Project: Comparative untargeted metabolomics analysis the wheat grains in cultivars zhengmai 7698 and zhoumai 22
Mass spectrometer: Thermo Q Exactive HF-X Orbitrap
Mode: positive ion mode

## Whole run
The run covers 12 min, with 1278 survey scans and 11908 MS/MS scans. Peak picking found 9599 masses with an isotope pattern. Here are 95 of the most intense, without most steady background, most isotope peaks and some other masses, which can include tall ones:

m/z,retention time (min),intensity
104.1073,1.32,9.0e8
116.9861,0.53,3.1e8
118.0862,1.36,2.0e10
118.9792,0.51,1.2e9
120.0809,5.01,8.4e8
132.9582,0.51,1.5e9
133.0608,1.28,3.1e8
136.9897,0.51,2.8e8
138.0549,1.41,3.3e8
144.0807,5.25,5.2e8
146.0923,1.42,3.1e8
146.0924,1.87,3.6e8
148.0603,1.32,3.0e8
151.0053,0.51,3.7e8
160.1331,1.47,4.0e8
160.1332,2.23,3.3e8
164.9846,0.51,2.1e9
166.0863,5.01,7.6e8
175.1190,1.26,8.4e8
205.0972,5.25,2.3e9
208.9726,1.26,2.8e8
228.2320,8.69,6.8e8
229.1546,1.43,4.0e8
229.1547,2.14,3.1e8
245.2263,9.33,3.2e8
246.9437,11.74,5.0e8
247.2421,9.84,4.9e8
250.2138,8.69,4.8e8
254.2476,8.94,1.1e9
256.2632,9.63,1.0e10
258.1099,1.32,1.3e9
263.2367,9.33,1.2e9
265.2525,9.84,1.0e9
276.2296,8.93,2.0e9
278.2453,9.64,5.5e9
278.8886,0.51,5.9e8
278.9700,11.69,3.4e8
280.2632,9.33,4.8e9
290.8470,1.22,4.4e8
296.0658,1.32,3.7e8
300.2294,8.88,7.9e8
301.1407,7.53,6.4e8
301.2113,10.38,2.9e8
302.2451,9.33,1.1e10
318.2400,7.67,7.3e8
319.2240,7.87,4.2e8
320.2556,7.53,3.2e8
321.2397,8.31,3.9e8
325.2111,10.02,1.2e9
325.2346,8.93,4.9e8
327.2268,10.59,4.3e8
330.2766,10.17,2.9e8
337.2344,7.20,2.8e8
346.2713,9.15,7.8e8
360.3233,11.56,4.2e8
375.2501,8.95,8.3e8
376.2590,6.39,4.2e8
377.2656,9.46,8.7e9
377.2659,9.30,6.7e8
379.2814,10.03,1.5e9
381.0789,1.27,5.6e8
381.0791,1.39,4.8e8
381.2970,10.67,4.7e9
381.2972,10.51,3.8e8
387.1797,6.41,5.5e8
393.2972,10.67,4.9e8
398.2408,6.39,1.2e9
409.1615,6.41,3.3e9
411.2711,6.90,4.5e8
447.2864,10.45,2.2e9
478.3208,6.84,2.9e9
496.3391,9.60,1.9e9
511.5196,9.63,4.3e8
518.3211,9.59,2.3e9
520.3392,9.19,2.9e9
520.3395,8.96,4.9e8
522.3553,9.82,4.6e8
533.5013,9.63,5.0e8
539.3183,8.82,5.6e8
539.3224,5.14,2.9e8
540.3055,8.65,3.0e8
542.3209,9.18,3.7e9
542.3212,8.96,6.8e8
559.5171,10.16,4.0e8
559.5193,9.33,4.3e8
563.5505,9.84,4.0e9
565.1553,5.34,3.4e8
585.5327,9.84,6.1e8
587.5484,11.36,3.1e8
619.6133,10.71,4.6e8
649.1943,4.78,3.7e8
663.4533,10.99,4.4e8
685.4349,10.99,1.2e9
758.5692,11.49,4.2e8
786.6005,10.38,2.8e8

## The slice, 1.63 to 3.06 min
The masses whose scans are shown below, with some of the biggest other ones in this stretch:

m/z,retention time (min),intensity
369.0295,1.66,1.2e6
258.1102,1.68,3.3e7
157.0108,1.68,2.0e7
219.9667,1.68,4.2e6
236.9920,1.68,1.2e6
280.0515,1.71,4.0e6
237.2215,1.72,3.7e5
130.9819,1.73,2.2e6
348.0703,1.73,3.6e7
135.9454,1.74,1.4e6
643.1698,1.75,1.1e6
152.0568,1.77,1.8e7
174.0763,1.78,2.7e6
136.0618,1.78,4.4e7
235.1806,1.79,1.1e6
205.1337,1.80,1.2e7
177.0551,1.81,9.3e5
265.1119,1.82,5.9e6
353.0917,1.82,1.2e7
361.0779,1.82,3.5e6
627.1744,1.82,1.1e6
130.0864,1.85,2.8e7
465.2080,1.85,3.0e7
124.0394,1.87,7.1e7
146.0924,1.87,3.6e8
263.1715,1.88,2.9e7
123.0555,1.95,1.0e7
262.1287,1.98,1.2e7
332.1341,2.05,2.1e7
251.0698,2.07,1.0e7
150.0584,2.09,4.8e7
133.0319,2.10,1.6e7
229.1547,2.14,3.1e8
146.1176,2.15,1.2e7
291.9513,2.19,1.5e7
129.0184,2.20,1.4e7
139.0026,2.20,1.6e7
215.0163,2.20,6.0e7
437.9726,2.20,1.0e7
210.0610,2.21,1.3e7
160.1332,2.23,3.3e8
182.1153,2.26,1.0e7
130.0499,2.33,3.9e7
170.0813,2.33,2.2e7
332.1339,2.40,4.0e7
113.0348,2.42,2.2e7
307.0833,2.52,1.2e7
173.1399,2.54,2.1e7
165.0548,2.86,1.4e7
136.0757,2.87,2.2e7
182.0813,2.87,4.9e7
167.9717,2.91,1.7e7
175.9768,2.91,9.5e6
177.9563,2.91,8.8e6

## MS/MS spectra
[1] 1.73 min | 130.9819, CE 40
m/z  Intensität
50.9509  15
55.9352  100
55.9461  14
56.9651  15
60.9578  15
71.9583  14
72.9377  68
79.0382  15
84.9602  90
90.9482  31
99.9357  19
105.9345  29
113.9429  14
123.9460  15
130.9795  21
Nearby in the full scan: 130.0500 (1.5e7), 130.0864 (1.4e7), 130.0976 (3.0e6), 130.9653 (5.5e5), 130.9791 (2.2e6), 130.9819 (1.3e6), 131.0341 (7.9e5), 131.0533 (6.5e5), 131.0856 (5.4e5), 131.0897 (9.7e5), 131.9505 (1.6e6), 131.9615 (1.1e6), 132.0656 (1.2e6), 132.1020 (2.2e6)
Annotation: Reads as inorganic or metal-containing ion. The spectrum may be mixed.

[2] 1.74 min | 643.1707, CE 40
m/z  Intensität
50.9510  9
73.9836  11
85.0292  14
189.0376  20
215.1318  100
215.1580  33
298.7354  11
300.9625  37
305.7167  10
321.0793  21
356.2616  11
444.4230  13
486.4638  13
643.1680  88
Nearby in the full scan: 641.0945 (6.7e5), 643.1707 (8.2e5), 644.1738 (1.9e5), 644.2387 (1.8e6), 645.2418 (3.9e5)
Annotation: Tentative composition C22H36NaO20+. This scan alone may not settle the call. Some main peaks are unassigned, so the spectrum may be mixed.

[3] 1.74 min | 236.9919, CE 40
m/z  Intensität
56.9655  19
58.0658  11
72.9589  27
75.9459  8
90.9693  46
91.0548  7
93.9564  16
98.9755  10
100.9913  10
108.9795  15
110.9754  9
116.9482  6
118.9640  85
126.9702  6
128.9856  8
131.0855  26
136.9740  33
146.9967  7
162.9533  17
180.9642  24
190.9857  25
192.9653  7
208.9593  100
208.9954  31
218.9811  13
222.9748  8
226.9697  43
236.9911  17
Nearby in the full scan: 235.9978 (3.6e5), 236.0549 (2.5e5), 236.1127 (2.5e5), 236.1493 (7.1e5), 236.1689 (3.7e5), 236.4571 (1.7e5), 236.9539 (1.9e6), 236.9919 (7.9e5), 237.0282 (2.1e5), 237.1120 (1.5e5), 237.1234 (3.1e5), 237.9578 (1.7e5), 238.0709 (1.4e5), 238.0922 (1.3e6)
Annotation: Reads as inorganic or metal-containing ion. The spectrum may be mixed.

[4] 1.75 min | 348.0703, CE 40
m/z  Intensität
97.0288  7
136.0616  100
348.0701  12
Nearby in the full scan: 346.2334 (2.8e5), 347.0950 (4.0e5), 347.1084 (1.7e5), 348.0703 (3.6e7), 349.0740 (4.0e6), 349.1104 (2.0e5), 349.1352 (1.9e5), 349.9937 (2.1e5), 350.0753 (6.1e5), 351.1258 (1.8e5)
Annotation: Likely adenosine 5'-monophosphate, Nc1ncnc2c1ncn2C1OC(COP(=O)(O)O)C(O)C1O (C10H14N5O7P, [M+H]+). Class: Purine nucleotides.
Peaks: 97.0288 C5H5O2+; 348.0701 C10H15N5O7P+ (precursor)
Possible structures for C10H14N5O7P [M+H]+ (probability): adenosine 5'-monophosphate, Nc1ncnc2c1ncn2C1OC(COP(=O)(O)O)C(O)C1O 0.79; 2'-Adenylic acid, Nc1ncnc2c1ncn2C1OC(CO)C(O)C1OP(=O)(O)O 0.05; 3'-AMP, Nc1ncnc2c1ncn2C1OC(CO)C(OP(=O)(O)O)C1O 0.04; 7-(5-O-phosphono-ribofuranosyl)-7H-purin-2-amine, N=c1nc2ncn(C3OC(COP(=O)(O)O)C(O)C3O)c2c[nH]1 0.03; something else 0.09

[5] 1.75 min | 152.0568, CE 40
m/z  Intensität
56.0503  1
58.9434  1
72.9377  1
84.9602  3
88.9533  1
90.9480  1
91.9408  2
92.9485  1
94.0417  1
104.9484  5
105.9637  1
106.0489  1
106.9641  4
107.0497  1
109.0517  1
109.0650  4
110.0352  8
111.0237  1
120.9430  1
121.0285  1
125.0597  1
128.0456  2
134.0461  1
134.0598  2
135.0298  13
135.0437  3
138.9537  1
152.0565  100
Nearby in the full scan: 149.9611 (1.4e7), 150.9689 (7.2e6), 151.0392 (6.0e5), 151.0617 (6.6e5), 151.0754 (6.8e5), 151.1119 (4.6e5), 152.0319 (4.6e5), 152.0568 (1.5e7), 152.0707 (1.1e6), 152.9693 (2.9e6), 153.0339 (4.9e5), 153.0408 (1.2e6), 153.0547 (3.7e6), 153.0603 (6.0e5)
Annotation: Composition C5H6N5O+; not identified further.

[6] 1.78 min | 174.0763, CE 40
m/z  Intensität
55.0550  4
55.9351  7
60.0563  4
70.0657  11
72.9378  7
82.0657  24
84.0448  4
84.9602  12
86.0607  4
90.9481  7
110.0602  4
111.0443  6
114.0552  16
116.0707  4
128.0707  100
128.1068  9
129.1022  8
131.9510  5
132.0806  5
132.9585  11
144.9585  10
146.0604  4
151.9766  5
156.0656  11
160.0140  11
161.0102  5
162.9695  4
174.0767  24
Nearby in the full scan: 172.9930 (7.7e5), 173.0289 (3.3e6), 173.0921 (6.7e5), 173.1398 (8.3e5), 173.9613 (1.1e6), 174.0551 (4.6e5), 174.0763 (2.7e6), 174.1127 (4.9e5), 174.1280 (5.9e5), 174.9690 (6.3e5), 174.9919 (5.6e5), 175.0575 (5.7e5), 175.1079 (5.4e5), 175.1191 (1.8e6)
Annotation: Ion C7H12NO4+, likely [M+H]+ of C7H11NO4; structure open. Class: Carboxylic acids and derivatives. The spectrum may be mixed.
Peaks: 70.0657 C4H8N+; 82.0657 C5H8N+ (loss of C2H4O4); 111.0443 C6H7O2+ (loss of CH5NO2); 114.0552 C5H8NO2+ (loss of C2H4O2); 116.0707 C5H10NO2+ (loss of C2H2O2); 128.0707 C6H10NO2+ (loss of CH2O2); 156.0656 C7H10NO3+ (loss of H2O); 174.0767 C7H12NO4+ (precursor)

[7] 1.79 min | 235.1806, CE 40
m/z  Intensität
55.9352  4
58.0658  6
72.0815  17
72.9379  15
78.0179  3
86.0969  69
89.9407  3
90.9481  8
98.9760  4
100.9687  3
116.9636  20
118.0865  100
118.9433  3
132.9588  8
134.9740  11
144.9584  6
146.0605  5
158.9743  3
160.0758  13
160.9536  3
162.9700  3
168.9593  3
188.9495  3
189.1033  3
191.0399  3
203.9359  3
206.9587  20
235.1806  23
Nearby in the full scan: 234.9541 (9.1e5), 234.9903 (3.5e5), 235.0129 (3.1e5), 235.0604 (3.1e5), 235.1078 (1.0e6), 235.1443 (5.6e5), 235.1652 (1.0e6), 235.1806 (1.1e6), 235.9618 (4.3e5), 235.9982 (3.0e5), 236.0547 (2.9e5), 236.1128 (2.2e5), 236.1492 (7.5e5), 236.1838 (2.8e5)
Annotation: Tentative composition C14H23N2O+. This scan alone may not settle the call. The spectrum may be mixed.

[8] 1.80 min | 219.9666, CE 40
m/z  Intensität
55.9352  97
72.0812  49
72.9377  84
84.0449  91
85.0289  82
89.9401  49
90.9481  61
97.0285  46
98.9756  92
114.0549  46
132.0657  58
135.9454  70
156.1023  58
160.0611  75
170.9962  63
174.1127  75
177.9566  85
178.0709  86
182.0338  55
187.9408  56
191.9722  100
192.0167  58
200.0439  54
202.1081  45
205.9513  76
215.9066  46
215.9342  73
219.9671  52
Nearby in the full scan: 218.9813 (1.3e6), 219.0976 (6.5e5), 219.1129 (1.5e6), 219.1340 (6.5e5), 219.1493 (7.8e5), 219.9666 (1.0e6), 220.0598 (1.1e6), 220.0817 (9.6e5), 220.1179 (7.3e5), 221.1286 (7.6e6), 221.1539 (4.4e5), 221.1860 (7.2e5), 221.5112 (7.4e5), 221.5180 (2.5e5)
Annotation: Likely iron adduct ion: FeC5H8O6+. The spectrum may be mixed.

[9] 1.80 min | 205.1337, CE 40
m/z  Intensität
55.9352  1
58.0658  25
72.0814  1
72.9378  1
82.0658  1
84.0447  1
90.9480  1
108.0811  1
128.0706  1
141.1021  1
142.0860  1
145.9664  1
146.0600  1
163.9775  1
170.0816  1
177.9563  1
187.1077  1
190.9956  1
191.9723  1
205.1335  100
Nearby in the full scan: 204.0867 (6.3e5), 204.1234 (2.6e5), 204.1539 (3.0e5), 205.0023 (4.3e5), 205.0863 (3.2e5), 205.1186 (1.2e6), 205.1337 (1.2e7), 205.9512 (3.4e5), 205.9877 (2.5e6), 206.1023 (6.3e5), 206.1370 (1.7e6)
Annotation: Ion C12H17N2O+, likely [M+H]+ of C12H16N2O; structure open.
Peaks: 58.0658 C3H8N+; 82.0658 C5H8N+; 141.1021 C7H13N2O+ (loss of C5H4); 205.1335 C12H17N2O+ (precursor)
Possible structures for C12H16N2O [M+H]+ (probability): N-Methylcytisine, CN1CC2CC(C1)c1cccc(=O)n1C2 0.48; something else 0.52

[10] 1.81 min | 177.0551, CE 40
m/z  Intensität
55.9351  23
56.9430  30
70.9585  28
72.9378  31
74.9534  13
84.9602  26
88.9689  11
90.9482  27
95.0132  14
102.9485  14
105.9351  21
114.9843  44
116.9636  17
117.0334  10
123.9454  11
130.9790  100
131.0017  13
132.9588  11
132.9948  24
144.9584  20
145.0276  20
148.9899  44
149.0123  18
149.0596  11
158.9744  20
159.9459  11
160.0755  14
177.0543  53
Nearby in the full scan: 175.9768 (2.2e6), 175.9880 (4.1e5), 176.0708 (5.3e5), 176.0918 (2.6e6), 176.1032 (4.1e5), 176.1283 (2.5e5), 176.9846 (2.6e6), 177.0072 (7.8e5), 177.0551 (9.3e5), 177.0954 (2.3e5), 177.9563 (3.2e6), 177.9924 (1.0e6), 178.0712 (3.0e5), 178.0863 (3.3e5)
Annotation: By mass alone: 117.0334 C8H5O+, 95.0132 C5H3O2+. Formula: undetermined. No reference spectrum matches. The spectrum may be mixed.

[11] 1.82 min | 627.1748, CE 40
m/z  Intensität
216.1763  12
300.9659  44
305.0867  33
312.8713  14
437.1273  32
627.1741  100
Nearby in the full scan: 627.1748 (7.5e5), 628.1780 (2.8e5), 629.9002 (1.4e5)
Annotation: Tentative composition C22H36NaO19+. Class: Organooxygen compounds.
Peaks: 305.0867 C12H17O9+; 437.1273 C15H26NaO13+; 627.1741 C22H36NaO19+ (precursor)
Possible structures for C22H36O19 [M+Na]+ (probability): alpha-GlcpA4Me-(1->2)-Xylp-(1->4)-Xylp-(1->4)-Xylp, COC1C(C(=O)O)OC(OC2C(OC3COC(OC4COC(O)C(O)C4O)C(O)C3O)OCC(O)C2O)C(O)C1O 0.29; COC1C(C(=O)O)OC(OC2C(OC3COC(O)C(O)C3O)OCC(OC3OCC(O)C(O)C3O)C2O)C(O)C1O 0.04; something else 0.67

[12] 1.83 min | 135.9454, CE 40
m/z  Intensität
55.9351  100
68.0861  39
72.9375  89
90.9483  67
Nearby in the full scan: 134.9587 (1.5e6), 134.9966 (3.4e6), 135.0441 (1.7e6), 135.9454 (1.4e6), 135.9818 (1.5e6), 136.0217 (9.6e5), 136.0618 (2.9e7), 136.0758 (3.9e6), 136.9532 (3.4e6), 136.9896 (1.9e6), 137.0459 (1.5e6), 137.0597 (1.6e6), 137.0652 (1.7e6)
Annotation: Reads as inorganic or metal-containing ion. The spectrum may be mixed.

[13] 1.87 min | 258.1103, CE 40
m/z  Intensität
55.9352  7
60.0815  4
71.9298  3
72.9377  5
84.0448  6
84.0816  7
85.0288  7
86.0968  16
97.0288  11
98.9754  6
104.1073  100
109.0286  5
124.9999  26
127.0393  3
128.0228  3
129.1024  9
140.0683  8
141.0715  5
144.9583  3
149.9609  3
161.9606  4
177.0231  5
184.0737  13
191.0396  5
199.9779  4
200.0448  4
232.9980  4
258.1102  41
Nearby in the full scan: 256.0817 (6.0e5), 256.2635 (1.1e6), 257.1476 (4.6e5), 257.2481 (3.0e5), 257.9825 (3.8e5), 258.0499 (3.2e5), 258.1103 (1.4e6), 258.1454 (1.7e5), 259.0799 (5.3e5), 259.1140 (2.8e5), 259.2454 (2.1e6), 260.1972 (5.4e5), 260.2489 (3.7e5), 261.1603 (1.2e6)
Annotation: By mass alone: 129.1024 C6H13N2O+, 104.1073 C5H14NO+, 97.0288 C5H5O2+, 86.0968 C5H12N+, 85.0288 C4H5O2+, 84.0816 C5H10N+, 84.0448 C4H6NO+. Formula candidates: C8H21NO6P+, score 0.44. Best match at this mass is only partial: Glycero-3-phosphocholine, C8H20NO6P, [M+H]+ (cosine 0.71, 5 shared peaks).

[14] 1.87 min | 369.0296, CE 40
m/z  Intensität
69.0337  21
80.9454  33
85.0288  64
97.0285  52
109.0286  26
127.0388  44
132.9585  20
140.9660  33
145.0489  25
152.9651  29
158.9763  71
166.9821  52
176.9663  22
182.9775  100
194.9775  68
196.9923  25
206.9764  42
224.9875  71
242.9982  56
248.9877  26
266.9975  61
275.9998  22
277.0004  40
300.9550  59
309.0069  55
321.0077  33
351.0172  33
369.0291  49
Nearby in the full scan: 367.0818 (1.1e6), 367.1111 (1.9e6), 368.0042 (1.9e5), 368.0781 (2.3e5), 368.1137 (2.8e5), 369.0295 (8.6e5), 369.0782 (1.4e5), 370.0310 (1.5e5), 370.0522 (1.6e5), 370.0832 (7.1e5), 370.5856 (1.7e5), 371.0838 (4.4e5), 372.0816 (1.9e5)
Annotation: Mass differences fit C6H10O5 to 206.9764. By mass alone: 109.0286 C6H5O2+, 97.0285 C5H5O2+, 85.0288 C4H5O2+, 69.0337 C4H5O+. Formula: undetermined. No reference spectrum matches.

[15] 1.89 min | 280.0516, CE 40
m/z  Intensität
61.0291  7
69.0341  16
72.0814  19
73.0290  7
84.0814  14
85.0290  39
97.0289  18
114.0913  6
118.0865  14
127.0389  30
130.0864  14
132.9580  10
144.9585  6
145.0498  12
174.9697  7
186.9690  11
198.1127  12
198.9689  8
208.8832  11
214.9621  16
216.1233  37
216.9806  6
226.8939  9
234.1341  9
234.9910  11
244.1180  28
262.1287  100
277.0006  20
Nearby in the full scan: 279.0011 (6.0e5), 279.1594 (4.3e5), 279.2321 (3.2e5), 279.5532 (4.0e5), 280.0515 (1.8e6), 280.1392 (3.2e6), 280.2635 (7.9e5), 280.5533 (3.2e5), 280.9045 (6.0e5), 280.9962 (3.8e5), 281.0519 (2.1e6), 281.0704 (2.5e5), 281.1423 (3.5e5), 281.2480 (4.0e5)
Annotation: By mass alone: 73.0290 C3H5O2+, 72.0814 C4H10N+, 69.0341 C4H5O+, 61.0291 C2H5O2+. Formula: undetermined. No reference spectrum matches. The spectrum may be mixed.

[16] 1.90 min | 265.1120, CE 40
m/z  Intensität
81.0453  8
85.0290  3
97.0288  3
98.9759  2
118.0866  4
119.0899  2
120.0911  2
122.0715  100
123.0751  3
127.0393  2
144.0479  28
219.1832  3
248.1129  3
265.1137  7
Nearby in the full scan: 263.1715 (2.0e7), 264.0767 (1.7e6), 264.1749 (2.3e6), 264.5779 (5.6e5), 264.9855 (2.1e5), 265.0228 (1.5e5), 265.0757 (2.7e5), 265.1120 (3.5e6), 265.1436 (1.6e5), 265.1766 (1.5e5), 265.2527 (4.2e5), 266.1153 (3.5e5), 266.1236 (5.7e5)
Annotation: Composition C12H17N4OS+; not identified further. Class: Diazines.
Peaks: 81.0453 C4H5N2+; 122.0715 C6H8N3+; 144.0479 C6H10NOS+; 265.1137 C12H17N4OS+ (precursor)

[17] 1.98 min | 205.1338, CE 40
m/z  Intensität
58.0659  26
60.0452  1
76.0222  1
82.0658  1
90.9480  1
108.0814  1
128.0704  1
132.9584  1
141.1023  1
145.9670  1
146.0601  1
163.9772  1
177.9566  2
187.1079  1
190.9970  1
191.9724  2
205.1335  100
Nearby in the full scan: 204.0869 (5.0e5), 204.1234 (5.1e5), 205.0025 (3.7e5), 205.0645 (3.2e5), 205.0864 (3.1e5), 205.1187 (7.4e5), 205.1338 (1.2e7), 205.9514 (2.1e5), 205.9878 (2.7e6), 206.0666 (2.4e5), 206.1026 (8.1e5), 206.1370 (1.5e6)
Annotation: Ion C12H17N2O+, likely [M+H]+ of C12H16N2O; structure open.
Peaks: 58.0659 C3H8N+; 205.1335 C12H17N2O+ (precursor)
Possible structures for C12H16N2O [M+H]+ (probability): N-Methylcytisine, CN1CC2CC(C1)c1cccc(=O)n1C2 0.49; something else 0.51

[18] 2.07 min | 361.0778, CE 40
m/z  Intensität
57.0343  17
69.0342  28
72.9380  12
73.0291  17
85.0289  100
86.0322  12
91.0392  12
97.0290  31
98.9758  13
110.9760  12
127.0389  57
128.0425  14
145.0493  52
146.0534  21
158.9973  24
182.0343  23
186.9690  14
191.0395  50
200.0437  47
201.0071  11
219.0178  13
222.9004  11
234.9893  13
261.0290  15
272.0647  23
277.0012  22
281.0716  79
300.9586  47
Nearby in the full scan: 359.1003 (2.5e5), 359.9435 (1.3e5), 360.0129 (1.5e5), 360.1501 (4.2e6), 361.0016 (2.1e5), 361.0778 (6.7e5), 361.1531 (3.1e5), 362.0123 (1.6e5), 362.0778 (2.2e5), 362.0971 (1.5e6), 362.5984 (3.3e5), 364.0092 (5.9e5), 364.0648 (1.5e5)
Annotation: By mass alone: 97.0290 C5H5O2+, 91.0392 C3H7O3+, 85.0289 C4H5O2+, 73.0291 C3H5O2+, 69.0342 C4H5O+. Formula: undetermined. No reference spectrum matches.

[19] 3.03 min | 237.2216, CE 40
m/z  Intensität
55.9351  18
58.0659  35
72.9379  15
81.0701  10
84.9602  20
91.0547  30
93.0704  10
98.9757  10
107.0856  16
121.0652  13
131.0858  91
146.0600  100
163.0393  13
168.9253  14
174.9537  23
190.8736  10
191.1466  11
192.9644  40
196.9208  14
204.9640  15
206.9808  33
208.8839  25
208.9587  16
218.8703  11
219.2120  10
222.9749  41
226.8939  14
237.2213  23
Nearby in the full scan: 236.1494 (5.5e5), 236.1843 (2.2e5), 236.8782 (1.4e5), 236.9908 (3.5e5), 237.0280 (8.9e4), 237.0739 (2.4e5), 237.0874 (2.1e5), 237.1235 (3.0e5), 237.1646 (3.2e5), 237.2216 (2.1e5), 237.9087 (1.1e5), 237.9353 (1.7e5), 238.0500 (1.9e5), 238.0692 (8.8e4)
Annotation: By mass alone: 107.0856 C8H11+, 93.0704 C7H9+, 81.0701 C6H9+. Formula: undetermined. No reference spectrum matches. The spectrum may be mixed.

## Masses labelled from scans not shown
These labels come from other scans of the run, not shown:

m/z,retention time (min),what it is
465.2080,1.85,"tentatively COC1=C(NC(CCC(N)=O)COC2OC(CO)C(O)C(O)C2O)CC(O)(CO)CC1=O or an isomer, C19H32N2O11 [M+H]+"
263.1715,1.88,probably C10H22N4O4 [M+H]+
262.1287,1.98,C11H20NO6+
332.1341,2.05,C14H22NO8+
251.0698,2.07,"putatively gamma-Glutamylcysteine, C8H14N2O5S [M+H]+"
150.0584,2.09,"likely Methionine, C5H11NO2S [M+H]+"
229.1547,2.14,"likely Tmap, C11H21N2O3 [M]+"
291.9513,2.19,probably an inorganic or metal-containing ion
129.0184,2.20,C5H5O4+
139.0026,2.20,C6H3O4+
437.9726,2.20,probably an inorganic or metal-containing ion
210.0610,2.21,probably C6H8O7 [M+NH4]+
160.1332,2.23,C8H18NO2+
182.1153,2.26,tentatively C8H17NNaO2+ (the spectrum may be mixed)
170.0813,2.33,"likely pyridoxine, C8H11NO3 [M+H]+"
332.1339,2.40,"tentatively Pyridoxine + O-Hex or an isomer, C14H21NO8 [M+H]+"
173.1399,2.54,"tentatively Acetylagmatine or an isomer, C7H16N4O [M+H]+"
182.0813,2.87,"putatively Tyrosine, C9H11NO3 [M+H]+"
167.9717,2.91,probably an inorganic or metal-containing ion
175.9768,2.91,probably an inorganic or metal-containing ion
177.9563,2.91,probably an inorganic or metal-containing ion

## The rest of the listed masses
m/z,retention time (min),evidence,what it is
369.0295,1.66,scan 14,unlabelled
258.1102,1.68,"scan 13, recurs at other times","unlabelled (perhaps background, or a peak's tail)"
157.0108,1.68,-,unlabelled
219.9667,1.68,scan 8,probably an iron adduct ion
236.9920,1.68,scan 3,probably an inorganic or metal-containing ion
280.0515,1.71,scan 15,unlabelled
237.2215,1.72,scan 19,unlabelled
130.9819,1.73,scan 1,probably an inorganic or metal-containing ion
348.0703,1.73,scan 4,"likely adenosine 5'-monophosphate, C10H14N5O7P [M+H]+"
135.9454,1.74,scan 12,probably an inorganic or metal-containing ion
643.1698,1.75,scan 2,tentatively C22H36NaO20+ (the spectrum may be mixed)
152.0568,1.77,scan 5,probably C5H6N5O+
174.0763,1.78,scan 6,probably C7H11NO4 [M+H]+ (the spectrum may be mixed)
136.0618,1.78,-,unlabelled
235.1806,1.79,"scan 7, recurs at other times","tentatively C14H23N2O+ (the spectrum may be mixed) (perhaps background, or a peak's tail)"
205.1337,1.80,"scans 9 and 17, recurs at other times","probably C12H16N2O [M+H]+ (perhaps background, or a peak's tail)"
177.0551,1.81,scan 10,unlabelled
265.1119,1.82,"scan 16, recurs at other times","C12H17N4OS+ (perhaps background, or a peak's tail)"
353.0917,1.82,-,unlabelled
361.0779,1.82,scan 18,unlabelled
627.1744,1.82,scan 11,tentatively C22H36NaO19+
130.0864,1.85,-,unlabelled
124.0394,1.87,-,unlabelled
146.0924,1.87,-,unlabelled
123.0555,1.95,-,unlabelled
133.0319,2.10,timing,probably [M+H-NH3]+ of the molecule that gives 150.0584 (likely Methionine)
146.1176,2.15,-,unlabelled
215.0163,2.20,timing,probably [M+Na]+ of the molecule that gives 210.0610 (C6H8O7)
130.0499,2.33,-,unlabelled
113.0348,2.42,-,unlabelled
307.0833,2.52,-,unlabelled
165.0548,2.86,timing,probably [M+H-NH3]+ of the molecule that gives 182.0813 (putatively Tyrosine)
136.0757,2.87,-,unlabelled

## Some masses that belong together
- At 2.09 min, 2 masses probably come from one molecule, likely Methionine (C5H11NO2S): 150.0584 [M+H]+ and 133.0319 [M+H-NH3]+.
- At 2.21 min, 2 masses probably come from one molecule, C6H8O7: 210.0610 [M+NH4]+ and 215.0163 [M+Na]+.
- At 2.87 min, 2 masses probably come from one molecule, putatively Tyrosine (C9H11NO3): 182.0813 [M+H]+ and 165.0548 [M+H-NH3]+.